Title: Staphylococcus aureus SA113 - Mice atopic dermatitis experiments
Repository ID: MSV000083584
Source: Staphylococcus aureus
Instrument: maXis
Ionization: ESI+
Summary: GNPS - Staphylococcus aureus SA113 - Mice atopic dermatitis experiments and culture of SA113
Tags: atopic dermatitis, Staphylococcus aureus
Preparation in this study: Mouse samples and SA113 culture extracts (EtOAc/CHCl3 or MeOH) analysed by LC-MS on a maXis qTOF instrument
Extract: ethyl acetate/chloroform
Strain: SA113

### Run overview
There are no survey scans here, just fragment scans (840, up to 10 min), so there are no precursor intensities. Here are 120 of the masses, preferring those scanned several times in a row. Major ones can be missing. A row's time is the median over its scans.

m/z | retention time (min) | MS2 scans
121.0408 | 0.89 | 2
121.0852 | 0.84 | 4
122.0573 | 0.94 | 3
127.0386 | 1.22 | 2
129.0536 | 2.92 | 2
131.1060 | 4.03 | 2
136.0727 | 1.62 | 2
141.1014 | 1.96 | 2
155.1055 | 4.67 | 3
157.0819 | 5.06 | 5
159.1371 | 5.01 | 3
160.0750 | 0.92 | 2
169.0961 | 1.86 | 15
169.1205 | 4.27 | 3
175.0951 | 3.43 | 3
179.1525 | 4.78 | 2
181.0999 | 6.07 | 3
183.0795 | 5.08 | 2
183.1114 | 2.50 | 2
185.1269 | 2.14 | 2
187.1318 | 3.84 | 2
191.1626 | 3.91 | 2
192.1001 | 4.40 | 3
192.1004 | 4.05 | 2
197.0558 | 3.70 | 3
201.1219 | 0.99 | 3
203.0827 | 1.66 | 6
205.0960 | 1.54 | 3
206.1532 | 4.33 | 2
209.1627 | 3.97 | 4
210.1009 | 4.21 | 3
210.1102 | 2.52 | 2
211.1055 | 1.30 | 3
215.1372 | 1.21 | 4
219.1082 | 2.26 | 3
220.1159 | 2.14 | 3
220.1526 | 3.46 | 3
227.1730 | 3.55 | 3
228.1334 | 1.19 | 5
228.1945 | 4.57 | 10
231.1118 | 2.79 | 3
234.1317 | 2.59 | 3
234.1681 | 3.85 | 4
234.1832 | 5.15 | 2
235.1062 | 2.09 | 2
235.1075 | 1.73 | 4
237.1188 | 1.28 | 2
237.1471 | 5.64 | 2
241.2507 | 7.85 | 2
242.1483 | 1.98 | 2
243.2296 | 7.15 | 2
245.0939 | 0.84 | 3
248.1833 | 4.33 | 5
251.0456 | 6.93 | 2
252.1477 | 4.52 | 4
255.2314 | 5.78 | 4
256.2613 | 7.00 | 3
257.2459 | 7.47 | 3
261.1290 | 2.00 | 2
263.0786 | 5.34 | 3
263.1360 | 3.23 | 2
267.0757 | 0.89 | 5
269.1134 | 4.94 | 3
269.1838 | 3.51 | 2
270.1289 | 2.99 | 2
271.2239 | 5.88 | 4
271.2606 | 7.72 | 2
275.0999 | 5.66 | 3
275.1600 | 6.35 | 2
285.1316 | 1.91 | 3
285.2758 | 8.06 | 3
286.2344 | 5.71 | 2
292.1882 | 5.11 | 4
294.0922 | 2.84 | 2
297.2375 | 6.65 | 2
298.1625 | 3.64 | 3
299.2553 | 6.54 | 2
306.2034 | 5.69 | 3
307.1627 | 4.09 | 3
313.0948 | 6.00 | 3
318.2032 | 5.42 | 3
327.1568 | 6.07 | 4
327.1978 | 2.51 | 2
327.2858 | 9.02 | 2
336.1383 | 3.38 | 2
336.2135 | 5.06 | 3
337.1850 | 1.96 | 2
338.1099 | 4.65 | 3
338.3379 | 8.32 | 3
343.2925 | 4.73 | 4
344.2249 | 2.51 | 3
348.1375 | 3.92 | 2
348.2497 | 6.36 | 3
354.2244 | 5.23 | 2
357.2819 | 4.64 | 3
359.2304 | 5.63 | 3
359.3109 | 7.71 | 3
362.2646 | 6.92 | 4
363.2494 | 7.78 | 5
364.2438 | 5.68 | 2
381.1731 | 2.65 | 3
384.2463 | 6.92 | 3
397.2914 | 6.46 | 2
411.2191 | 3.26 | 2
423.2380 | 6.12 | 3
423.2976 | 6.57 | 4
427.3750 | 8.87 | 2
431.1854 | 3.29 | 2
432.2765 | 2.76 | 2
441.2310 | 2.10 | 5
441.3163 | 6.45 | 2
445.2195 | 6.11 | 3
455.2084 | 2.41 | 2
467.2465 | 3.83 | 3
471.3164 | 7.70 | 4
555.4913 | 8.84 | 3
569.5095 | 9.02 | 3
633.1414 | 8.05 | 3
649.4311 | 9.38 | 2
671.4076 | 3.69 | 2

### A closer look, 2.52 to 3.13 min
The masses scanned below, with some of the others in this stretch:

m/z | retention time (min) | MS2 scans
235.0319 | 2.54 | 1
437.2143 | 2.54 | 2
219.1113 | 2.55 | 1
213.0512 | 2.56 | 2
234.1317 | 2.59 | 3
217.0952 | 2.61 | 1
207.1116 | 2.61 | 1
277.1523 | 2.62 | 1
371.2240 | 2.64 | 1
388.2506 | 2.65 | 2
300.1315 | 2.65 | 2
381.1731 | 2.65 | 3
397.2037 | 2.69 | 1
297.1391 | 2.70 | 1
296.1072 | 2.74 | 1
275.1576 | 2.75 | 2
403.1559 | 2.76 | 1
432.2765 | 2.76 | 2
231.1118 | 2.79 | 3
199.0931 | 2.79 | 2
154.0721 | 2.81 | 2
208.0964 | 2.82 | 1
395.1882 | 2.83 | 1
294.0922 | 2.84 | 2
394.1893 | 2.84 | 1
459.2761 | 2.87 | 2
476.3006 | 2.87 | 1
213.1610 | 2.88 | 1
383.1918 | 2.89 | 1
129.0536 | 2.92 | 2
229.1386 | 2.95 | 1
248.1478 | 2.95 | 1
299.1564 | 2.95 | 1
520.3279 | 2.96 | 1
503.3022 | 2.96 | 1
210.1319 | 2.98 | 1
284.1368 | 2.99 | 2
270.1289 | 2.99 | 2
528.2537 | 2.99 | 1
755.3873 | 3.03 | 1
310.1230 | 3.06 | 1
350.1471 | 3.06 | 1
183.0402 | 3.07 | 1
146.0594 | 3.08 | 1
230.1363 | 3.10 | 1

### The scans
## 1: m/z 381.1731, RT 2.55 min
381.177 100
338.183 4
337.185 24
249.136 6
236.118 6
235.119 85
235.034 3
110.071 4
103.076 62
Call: Neutral losses: CO2 to 337.185, C6H10O4 to 235.119. Ranked ion formulas (unconfirmed): C17H25N4O6+, score 0.08. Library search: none.

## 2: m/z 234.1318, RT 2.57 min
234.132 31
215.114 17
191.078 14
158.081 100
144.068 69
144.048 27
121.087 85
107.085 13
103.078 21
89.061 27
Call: No formula scored well. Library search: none.

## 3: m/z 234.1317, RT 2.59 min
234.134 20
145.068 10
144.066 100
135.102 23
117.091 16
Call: Ranked ion formulas (unconfirmed): C10H20NO5+, score 0.62. Top candidate: [M+H]+ of C10H19NO5. If C10H20NO5+: fragments: 144.066 C6H10NO3+, 135.102 C6H15O3+, 117.091 C6H13O2+. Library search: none.

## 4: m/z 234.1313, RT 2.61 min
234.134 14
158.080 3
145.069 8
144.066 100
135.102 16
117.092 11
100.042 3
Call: Ranked ion formulas (unconfirmed): C10H20NO5+, score 0.59. Top candidate: [M+H]+ of C10H19NO5. If C10H20NO5+: peaks explained: 144.066 C6H10NO3+, 135.102 C6H15O3+, 117.092 C6H13O2+. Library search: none.

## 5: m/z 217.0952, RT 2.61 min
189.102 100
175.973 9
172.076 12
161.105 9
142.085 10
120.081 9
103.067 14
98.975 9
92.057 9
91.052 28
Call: Neutral losses: CO to 189.102, CH3NO to 172.076. Ranked ion formulas (unconfirmed): C12H13N2O2+, score 0.76. Top candidate: [M+H]+ of C12H12N2O2. If C12H13N2O2+: fragment formulas: 189.102 C11H13N2O+, 172.076 C11H10NO+, 120.081 C8H10N+, 91.052 C2H7N2O2+. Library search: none.

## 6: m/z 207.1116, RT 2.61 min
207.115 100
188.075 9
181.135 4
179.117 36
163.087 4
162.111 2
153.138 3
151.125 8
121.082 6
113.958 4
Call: Ion C11H15N2O2+, likely [M+H]+ of C11H14N2O2; structure open.
Annotated peaks:
- 151.125: C9H15N2+ (loss of C2O2)
- 163.087: C9H11N2O+ (loss of C2H4O)
- 179.117: C10H15N2O+ (loss of CO)
- 207.115: precursor
Candidates for C11H14N2O2 [M+H]+, with the chance of each:
- 7-ethyl-2,2-dimethyl-4H-pyrido[3,2-b][1,4]oxazin-3-one, CCc1cnc2c(c1)OC(C)(C)C(=O)N2 14%
- other 86%

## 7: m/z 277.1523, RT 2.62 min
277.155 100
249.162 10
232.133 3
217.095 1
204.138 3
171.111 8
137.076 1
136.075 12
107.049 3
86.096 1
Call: Tentatively Cyclo(Tyr-Leu), CC(C)CC1NC(=O)C(Cc2ccc(O)cc2)NC1=O or a related isomer (C15H20N2O3, [M+H]+).
Annotated peaks:
- 86.096: C5H12N+ (loss of C10H9NO3)
- 107.049: C7H7O+ (loss of C8H14N2O2)
- 136.075: C8H10NO+ (loss of C7H11NO2)
- 204.138: C13H18NO+ (loss of C2H3NO2)
- 232.133: C14H18NO2+ (loss of CH3NO)
- 249.162: C14H21N2O2+ (loss of CO)
- 277.155: precursor
Candidates, with the chance of each:
- Cyclo(Tyr-Leu), CC(C)CC1NC(=O)C(Cc2ccc(O)cc2)NC1=O as [M+H]+ 38%
- CCC(C)C1NC(=O)C(Cc2ccc(O)cc2)NC1=O as [M+H]+ 20%
- H-Leu-Tyr-OH, CC(C)CC(N)C(=O)NC(Cc1ccc(O)cc1)C(=O)O as [M+H-H2O]+ 4%
- H-Tyr-Leu-OH, CC(C)CC(NC(=O)C(N)Cc1ccc(O)cc1)C(=O)O as [M+H-H2O]+ 3%
- other 35%

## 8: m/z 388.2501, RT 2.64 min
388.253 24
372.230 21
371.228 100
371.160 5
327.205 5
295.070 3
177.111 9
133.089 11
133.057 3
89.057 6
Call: [M+NH4]+ of C16H34O9, probably Octaethylene glycol, OCCOCCOCCOCCOCCOCCOCCOCCO. Class: Organooxygen compounds. This scan alone may not settle the call.
Annotated peaks:
- 177.111: C8H17O4+
- 327.205: C14H31O8+ (loss of C2H7NO)
- 371.228: C16H35O9+ (loss of NH3)
- 388.253: precursor
Candidates for C16H34O9 [M+NH4]+, with the chance of each:
- Octaethylene glycol, OCCOCCOCCOCCOCCOCCOCCOCCO 82%
- other 18%

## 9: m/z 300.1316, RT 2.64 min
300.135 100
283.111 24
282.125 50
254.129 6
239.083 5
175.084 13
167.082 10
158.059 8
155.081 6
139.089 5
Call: Ion C16H18N3O3+, likely [M+H]+ of C16H17N3O3; structure open.
Annotated peaks:
- 155.081: C7H11N2O2+ (loss of C9H7NO)
- 158.059: C10H8NO+ (loss of C6H10N2O2)
- 167.082: C8H11N2O2+ (loss of C8H7NO)
- 239.083: C14H11N2O2+ (loss of C2H7NO)
- 254.129: C15H16N3O+ (loss of CH2O2)
- 282.125: C16H16N3O2+ (loss of H2O)
- 283.111: C16H15N2O3+ (loss of NH3)
- 300.135: precursor
Candidates for C16H17N3O3 [M+H]+, with the chance of each:
- O=C1C2CC3(O)c4ccccc4NC3N2C(=O)C2CCCN12 28%
- other 72%

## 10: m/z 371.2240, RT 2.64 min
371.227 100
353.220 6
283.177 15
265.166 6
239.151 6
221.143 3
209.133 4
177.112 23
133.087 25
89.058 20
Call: Elutes with scan 8, and together they fit one molecule, C16H34O9, as [M+NH4]+ there and [M+H]+ here. [M+H]+ of C16H34O9, probably Octaethylene glycol, OCCOCCOCCOCCOCCOCCOCCOCCO.
Annotated peaks:
- 133.087: C6H13O3+
- 177.112: C8H17O4+ (loss of C8H18O5)
- 239.151: C10H23O6+ (loss of C6H12O3)
- 265.166: C12H25O6+ (loss of C4H10O3)
- 283.177: C12H27O7+ (loss of C4H8O2)
- 353.220: C16H33O8+ (loss of H2O)
- 371.227: precursor
Candidates for C16H34O9 [M+H]+, with the chance of each:
- Octaethylene glycol, OCCOCCOCCOCCOCCOCCOCCOCCO 80%
- other 20%

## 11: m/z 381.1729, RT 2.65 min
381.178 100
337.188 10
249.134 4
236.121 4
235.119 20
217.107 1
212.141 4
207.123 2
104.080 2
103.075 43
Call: Neutral losses: CO2 to 337.188, C6H10O4 to 235.119. No formula scored well. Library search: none.

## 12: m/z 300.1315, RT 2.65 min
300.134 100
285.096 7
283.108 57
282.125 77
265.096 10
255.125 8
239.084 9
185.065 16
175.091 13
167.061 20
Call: Ion formula probably C16H18N3O3+.
Annotated peaks:
- 167.061: C11H7N2+ (loss of C5H11NO3)
- 239.084: C14H11N2O2+ (loss of C2H7NO)
- 265.096: C16H13N2O2+ (loss of H2O + NH3)
- 282.125: C16H16N3O2+ (loss of H2O)
- 283.108: C16H15N2O3+ (loss of NH3)

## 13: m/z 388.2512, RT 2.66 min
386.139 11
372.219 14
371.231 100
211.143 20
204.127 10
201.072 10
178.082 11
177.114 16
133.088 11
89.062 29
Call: [M+NH4]+ of C16H34O9, probably Octaethylene glycol, OCCOCCOCCOCCOCCOCCOCCOCCO. Class: Organooxygen compounds. This scan alone may not settle the call.
Annotated peaks:
- 133.088: C6H13O3+
- 177.114: C8H17O4+
- 371.231: C16H35O9+ (loss of NH3)
Candidates for C16H34O9 [M+NH4]+, with the chance of each:
- Octaethylene glycol, OCCOCCOCCOCCOCCOCCOCCOCCO 83%
- other 17%

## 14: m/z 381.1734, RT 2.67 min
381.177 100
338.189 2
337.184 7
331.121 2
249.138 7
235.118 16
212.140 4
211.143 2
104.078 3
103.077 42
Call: Neutral losses: CO2 to 337.184, C6H10O4 to 235.118. No formula scored well. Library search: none.

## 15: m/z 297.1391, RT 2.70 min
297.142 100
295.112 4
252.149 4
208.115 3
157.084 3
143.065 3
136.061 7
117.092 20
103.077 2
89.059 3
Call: Fragments with one fitting formula: 103.077 C5H11O2+, 89.059 C4H9O2+. No formula scored well. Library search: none.

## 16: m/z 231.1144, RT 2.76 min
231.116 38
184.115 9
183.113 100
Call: Tentatively 3-(2-methylsulfanylethyl)-6-propan-2-ylpiperazine-2,5-dione, CSCCC1NC(=O)C(C(C)C)NC1=O or a related isomer (C10H18N2O2S, [M+H]+). Class: Carboximidic acids and derivatives.
Annotated peaks:
- 183.113: C9H15N2O2+ (loss of CH4S)
- 231.116: precursor

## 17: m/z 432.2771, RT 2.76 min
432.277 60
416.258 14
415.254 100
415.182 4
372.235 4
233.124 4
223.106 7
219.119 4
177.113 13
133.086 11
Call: Tentatively Nonaethylene glycol, OCCOCCOCCOCCOCCOCCOCCOCCOCCO (C18H38O10, [M+NH4]+). This scan alone may not settle the call.
Annotated peaks:
- 133.086: C6H13O3+
- 177.113: C8H17O4+
- 415.254: C18H39O10+ (loss of NH3)
- 432.277: precursor
Candidates for C18H38O10 [M+NH4]+, with the chance of each:
- Nonaethylene glycol, OCCOCCOCCOCCOCCOCCOCCOCCOCCO 61%
- other 39%

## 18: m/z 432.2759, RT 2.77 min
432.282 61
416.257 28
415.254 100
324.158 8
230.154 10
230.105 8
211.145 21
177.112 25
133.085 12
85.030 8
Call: Tentatively Nonaethylene glycol, OCCOCCOCCOCCOCCOCCOCCOCCOCCO (C18H38O10, [M+NH4]+). This scan alone may not settle the call.
Annotated peaks:
- 133.085: C6H13O3+
- 177.112: C8H17O4+
- 230.154: C15H20NO+
- 415.254: C18H39O10+ (loss of NH3)
- 432.282: precursor
Candidates for C18H38O10 [M+NH4]+, with the chance of each:
- Nonaethylene glycol, OCCOCCOCCOCCOCCOCCOCCOCCOCCO 61%
- other 39%

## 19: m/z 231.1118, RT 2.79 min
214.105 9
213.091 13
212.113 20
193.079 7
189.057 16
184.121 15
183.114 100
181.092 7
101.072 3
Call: Ranked ion formulas (unconfirmed): C13H15N2O2+, score 0.41. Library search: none.

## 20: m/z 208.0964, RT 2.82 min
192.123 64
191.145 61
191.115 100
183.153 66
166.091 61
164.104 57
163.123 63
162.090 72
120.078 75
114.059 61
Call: Ion formula probably C11H14NO3+. Much of the strong signal is not assigned to this ion.

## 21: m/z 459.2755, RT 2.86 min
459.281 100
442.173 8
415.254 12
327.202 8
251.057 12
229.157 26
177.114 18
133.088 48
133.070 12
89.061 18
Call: [M+H]+ of C20H42O11, probably decaethylene glycol, OCCOCCOCCOCCOCCOCCOCCOCCOCCOCCO.
Annotated peaks:
- 89.061: C4H9O2+
- 133.088: C6H13O3+
- 177.114: C8H17O4+
- 229.157: C16H21O+
- 327.202: C14H31O8+ (loss of C6H12O3)
- 415.254: C18H39O10+ (loss of C2H4O)
- 459.281: precursor
Candidates for C20H42O11 [M+H]+, with the chance of each:
- decaethylene glycol, OCCOCCOCCOCCOCCOCCOCCOCCOCCOCCO 75%
- other 25%

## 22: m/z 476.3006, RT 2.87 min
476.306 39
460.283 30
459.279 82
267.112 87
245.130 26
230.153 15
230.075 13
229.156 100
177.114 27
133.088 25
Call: Elutes with scan 21, and the two masses fit one molecule, C20H42O11, as [M+H]+ there and [M+NH4]+ here. The ion is then C20H46NO11+.

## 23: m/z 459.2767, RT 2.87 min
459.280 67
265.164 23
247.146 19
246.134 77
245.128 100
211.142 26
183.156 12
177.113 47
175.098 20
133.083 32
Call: Ion formula probably C20H43O11+. This scan alone may not settle the call. Much of the strong signal is not assigned to this ion.

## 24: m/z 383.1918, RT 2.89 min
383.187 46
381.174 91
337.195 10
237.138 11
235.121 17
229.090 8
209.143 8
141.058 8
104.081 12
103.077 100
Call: Neutral losses: C6H10O4 to 237.138. Fragments with one fitting formula: 103.077 C5H11O2+. No formula scored well. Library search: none.

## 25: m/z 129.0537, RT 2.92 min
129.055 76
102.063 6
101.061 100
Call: Ion C6H9O3+, likely [M+H]+ of C6H8O3; structure open.
Annotated peaks:
- 101.061: C5H9O2+ (loss of CO)
- 129.055: precursor
Candidates for C6H8O3 [M+H]+, with the chance of each:
- Furaneol, CC1=C(O)C(=O)C(C)O1 37%
- 5-hydroxy-3,4-dimethyl-3H-furan-2-one, CC1=C(O)OC(=O)C1C 4%
- 3-ethenyl-1,4-dioxan-2-one, C=CC1OCCOC1=O 3%
- other 56%

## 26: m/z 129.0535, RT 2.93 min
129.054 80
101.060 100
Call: Ion C6H9O3+, likely [M+H]+ of C6H8O3; structure open.
Annotated peaks:
- 101.060: C5H9O2+ (loss of CO)
- 129.054: precursor
Candidates for C6H8O3 [M+H]+, with the chance of each:
- Furaneol, CC1=C(O)C(=O)C(C)O1 15%
- 3-ethenyl-1,4-dioxan-2-one, C=CC1OCCOC1=O 5%
- 5-hydroxy-3,4-dimethyl-3H-furan-2-one, CC1=C(O)OC(=O)C1C 5%
- other 75%

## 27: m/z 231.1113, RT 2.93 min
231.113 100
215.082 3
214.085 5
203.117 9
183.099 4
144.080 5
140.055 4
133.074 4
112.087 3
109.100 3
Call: Ion formula C13H15N2O2+; adduct and structure open.

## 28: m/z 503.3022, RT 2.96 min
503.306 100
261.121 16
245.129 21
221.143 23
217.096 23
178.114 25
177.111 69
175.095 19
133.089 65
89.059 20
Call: Ion formula probably C22H47O12+. This scan alone may not settle the call. Much of the strong signal is not assigned to this ion.

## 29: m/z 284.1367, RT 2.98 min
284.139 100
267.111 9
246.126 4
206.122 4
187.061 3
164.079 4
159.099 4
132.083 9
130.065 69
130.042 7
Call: Ion C16H18N3O2+, likely [M+H]+ of C16H17N3O2; structure open.
Annotated peaks:
- 130.065: C9H8N+ (loss of C7H10N2O2)
- 246.126: C13H16N3O2+ (loss of C3H2)
- 267.111: C16H15N2O2+ (loss of NH3)
- 284.139: precursor
Candidates for C16H17N3O2 [M+H]+, with the chance of each:
- cyclo(L-Trp-L-Pro), O=C1NC(Cc2c[nH]c3ccccc23)C(=O)N2CCCC12 25%
- other 75%

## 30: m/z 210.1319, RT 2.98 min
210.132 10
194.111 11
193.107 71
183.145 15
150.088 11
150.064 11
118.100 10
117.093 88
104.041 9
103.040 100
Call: Neutral losses: NH3 to 193.107. Ranked ion formulas (unconfirmed): C8H20NO5+, score 0.76. If C8H20NO5+: fragment formulas: 193.107 C8H17O5+, 117.093 C6H13O2+, 103.040 C4H7O3+. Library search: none.

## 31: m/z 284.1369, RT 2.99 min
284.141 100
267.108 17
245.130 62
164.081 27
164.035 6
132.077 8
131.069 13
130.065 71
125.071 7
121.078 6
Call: Ion formula probably C16H18N3O2+.
Annotated peaks:
- 121.078: C7H9N2+ (loss of C9H9NO2)
- 125.071: C6H9N2O+ (loss of C10H9NO)
- 130.065: C9H8N+ (loss of C7H10N2O2)
- 132.077: C4H10N3O2+ (loss of C12H8)
- 164.081: C8H10N3O+ (loss of C8H8O)
- 245.130: C14H17N2O2+ (loss of C2HN)
- 284.141: precursor

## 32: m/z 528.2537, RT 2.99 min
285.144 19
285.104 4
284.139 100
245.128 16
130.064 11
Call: Ion formula C30H34N5O4+; adduct and structure open. Class: Carboxylic acids and derivatives.
Annotated peaks:
- 130.064: C9H8N+
- 245.128: C14H17N2O2+

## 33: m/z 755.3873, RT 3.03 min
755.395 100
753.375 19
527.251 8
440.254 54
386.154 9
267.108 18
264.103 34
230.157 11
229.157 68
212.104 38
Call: Ion C33H55N8O12+, likely [M+H]+ of C33H54N8O12; structure open.
Annotated peaks:
- 212.104: C9H14N3O3+
- 229.157: C11H21N2O3+
- 230.157: C15H20NO+
- 755.395: precursor

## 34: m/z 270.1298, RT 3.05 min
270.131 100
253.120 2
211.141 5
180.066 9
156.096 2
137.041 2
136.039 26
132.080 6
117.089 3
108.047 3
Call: Ranked ion formulas (unconfirmed): C13H20NO5+, score 0.18. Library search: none.

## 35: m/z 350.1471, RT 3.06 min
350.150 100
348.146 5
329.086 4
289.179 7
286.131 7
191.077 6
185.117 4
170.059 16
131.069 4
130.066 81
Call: Ion formula probably C20H20N3O3+.
Annotated peaks:
- 130.066: C9H8N+
- 170.059: C11H8NO+ (loss of C9H12N2O2)

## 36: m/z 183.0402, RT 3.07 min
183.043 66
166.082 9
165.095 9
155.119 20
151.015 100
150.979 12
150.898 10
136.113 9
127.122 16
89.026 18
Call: Neutral losses: CH4O to 151.015. No formula scored well. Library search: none.

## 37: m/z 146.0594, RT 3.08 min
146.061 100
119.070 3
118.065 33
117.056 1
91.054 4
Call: Ion formula C9H8NO+; adduct and structure open.
Annotated peaks:
- 91.054: C7H7+ (loss of C2HNO)
- 118.065: C8H8N+ (loss of CO)
- 146.061: precursor

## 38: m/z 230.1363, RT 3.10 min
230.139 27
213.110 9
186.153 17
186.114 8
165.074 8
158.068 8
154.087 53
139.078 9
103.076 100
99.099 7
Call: Ranked ion formulas (unconfirmed): C11H20NO4+, score 0.71. Top candidate: [M+H]+ of C11H19NO4. If C11H20NO4+: fragments: 213.110 C11H17O4+, 186.114 C9H16NO3+, 154.087 C8H12NO2+, 103.076 C5H11O2+. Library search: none.

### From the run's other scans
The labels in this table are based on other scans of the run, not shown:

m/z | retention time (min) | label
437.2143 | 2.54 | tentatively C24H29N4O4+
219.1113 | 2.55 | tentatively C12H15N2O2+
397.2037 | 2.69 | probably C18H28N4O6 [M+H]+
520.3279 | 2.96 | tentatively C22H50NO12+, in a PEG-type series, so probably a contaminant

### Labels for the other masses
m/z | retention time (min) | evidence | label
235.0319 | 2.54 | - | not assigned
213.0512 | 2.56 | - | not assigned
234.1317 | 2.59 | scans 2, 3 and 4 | not assigned
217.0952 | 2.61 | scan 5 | not assigned
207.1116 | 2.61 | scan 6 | probably C11H14N2O2 [M+H]+
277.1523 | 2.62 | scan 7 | tentatively Cyclo(Tyr-Leu) or an isomer, C15H20N2O3 [M+H]+
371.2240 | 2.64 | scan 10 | likely Octaethylene glycol, C16H34O9 [M+H]+, usually a lab contaminant
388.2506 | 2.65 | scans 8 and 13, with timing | probably [M+NH4]+ of the molecule that gives 371.2240 (likely Octaethylene glycol), usually a lab contaminant
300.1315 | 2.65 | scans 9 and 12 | probably C16H17N3O3 [M+H]+
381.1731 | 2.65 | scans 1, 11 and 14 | not assigned
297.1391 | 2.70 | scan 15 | not assigned
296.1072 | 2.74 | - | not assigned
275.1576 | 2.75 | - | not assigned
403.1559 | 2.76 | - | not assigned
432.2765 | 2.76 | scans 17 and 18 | tentatively Nonaethylene glycol, C18H38O10 [M+NH4]+, usually a lab contaminant
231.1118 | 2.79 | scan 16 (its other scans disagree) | tentatively 3-(2-methylsulfanylethyl)-6-propan-2-ylpiperazine-2,5-dione or an isomer, C10H18N2O2S [M+H]+
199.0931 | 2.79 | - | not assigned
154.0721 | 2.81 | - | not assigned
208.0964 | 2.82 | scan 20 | tentatively C11H14NO3+ (the spectrum may be mixed)
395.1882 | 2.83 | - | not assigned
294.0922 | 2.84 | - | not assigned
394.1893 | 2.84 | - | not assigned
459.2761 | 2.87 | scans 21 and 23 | likely decaethylene glycol, C20H42O11 [M+H]+, usually a lab contaminant
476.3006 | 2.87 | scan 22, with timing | probably [M+NH4]+ of the molecule that gives 459.2761 (likely decaethylene glycol), usually a lab contaminant
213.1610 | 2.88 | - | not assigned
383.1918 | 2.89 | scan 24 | not assigned
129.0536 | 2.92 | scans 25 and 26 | probably C6H8O3 [M+H]+
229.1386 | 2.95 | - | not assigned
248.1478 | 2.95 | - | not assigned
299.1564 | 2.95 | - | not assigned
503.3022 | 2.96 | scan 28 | tentatively C22H47O12+ (the spectrum may be mixed)
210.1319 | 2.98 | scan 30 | not assigned
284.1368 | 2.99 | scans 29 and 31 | probably C16H17N3O2 [M+H]+
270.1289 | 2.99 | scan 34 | not assigned
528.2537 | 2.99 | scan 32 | C30H34N5O4+
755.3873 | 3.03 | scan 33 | probably C33H54N8O12 [M+H]+
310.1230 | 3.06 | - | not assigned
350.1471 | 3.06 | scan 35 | tentatively C20H20N3O3+
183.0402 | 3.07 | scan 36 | not assigned
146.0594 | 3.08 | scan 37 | C9H8NO+
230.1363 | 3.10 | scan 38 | not assigned

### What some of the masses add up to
- At 2.64 min, 2 masses probably come from one molecule, likely Octaethylene glycol (C16H34O9), usually a lab contaminant: 371.2240 [M+H]+ and 388.2506 [M+NH4]+.
- At 2.87 min, 2 masses probably come from one molecule, likely decaethylene glycol (C20H42O11), usually a lab contaminant: 459.2761 [M+H]+ and 476.3006 [M+NH4]+.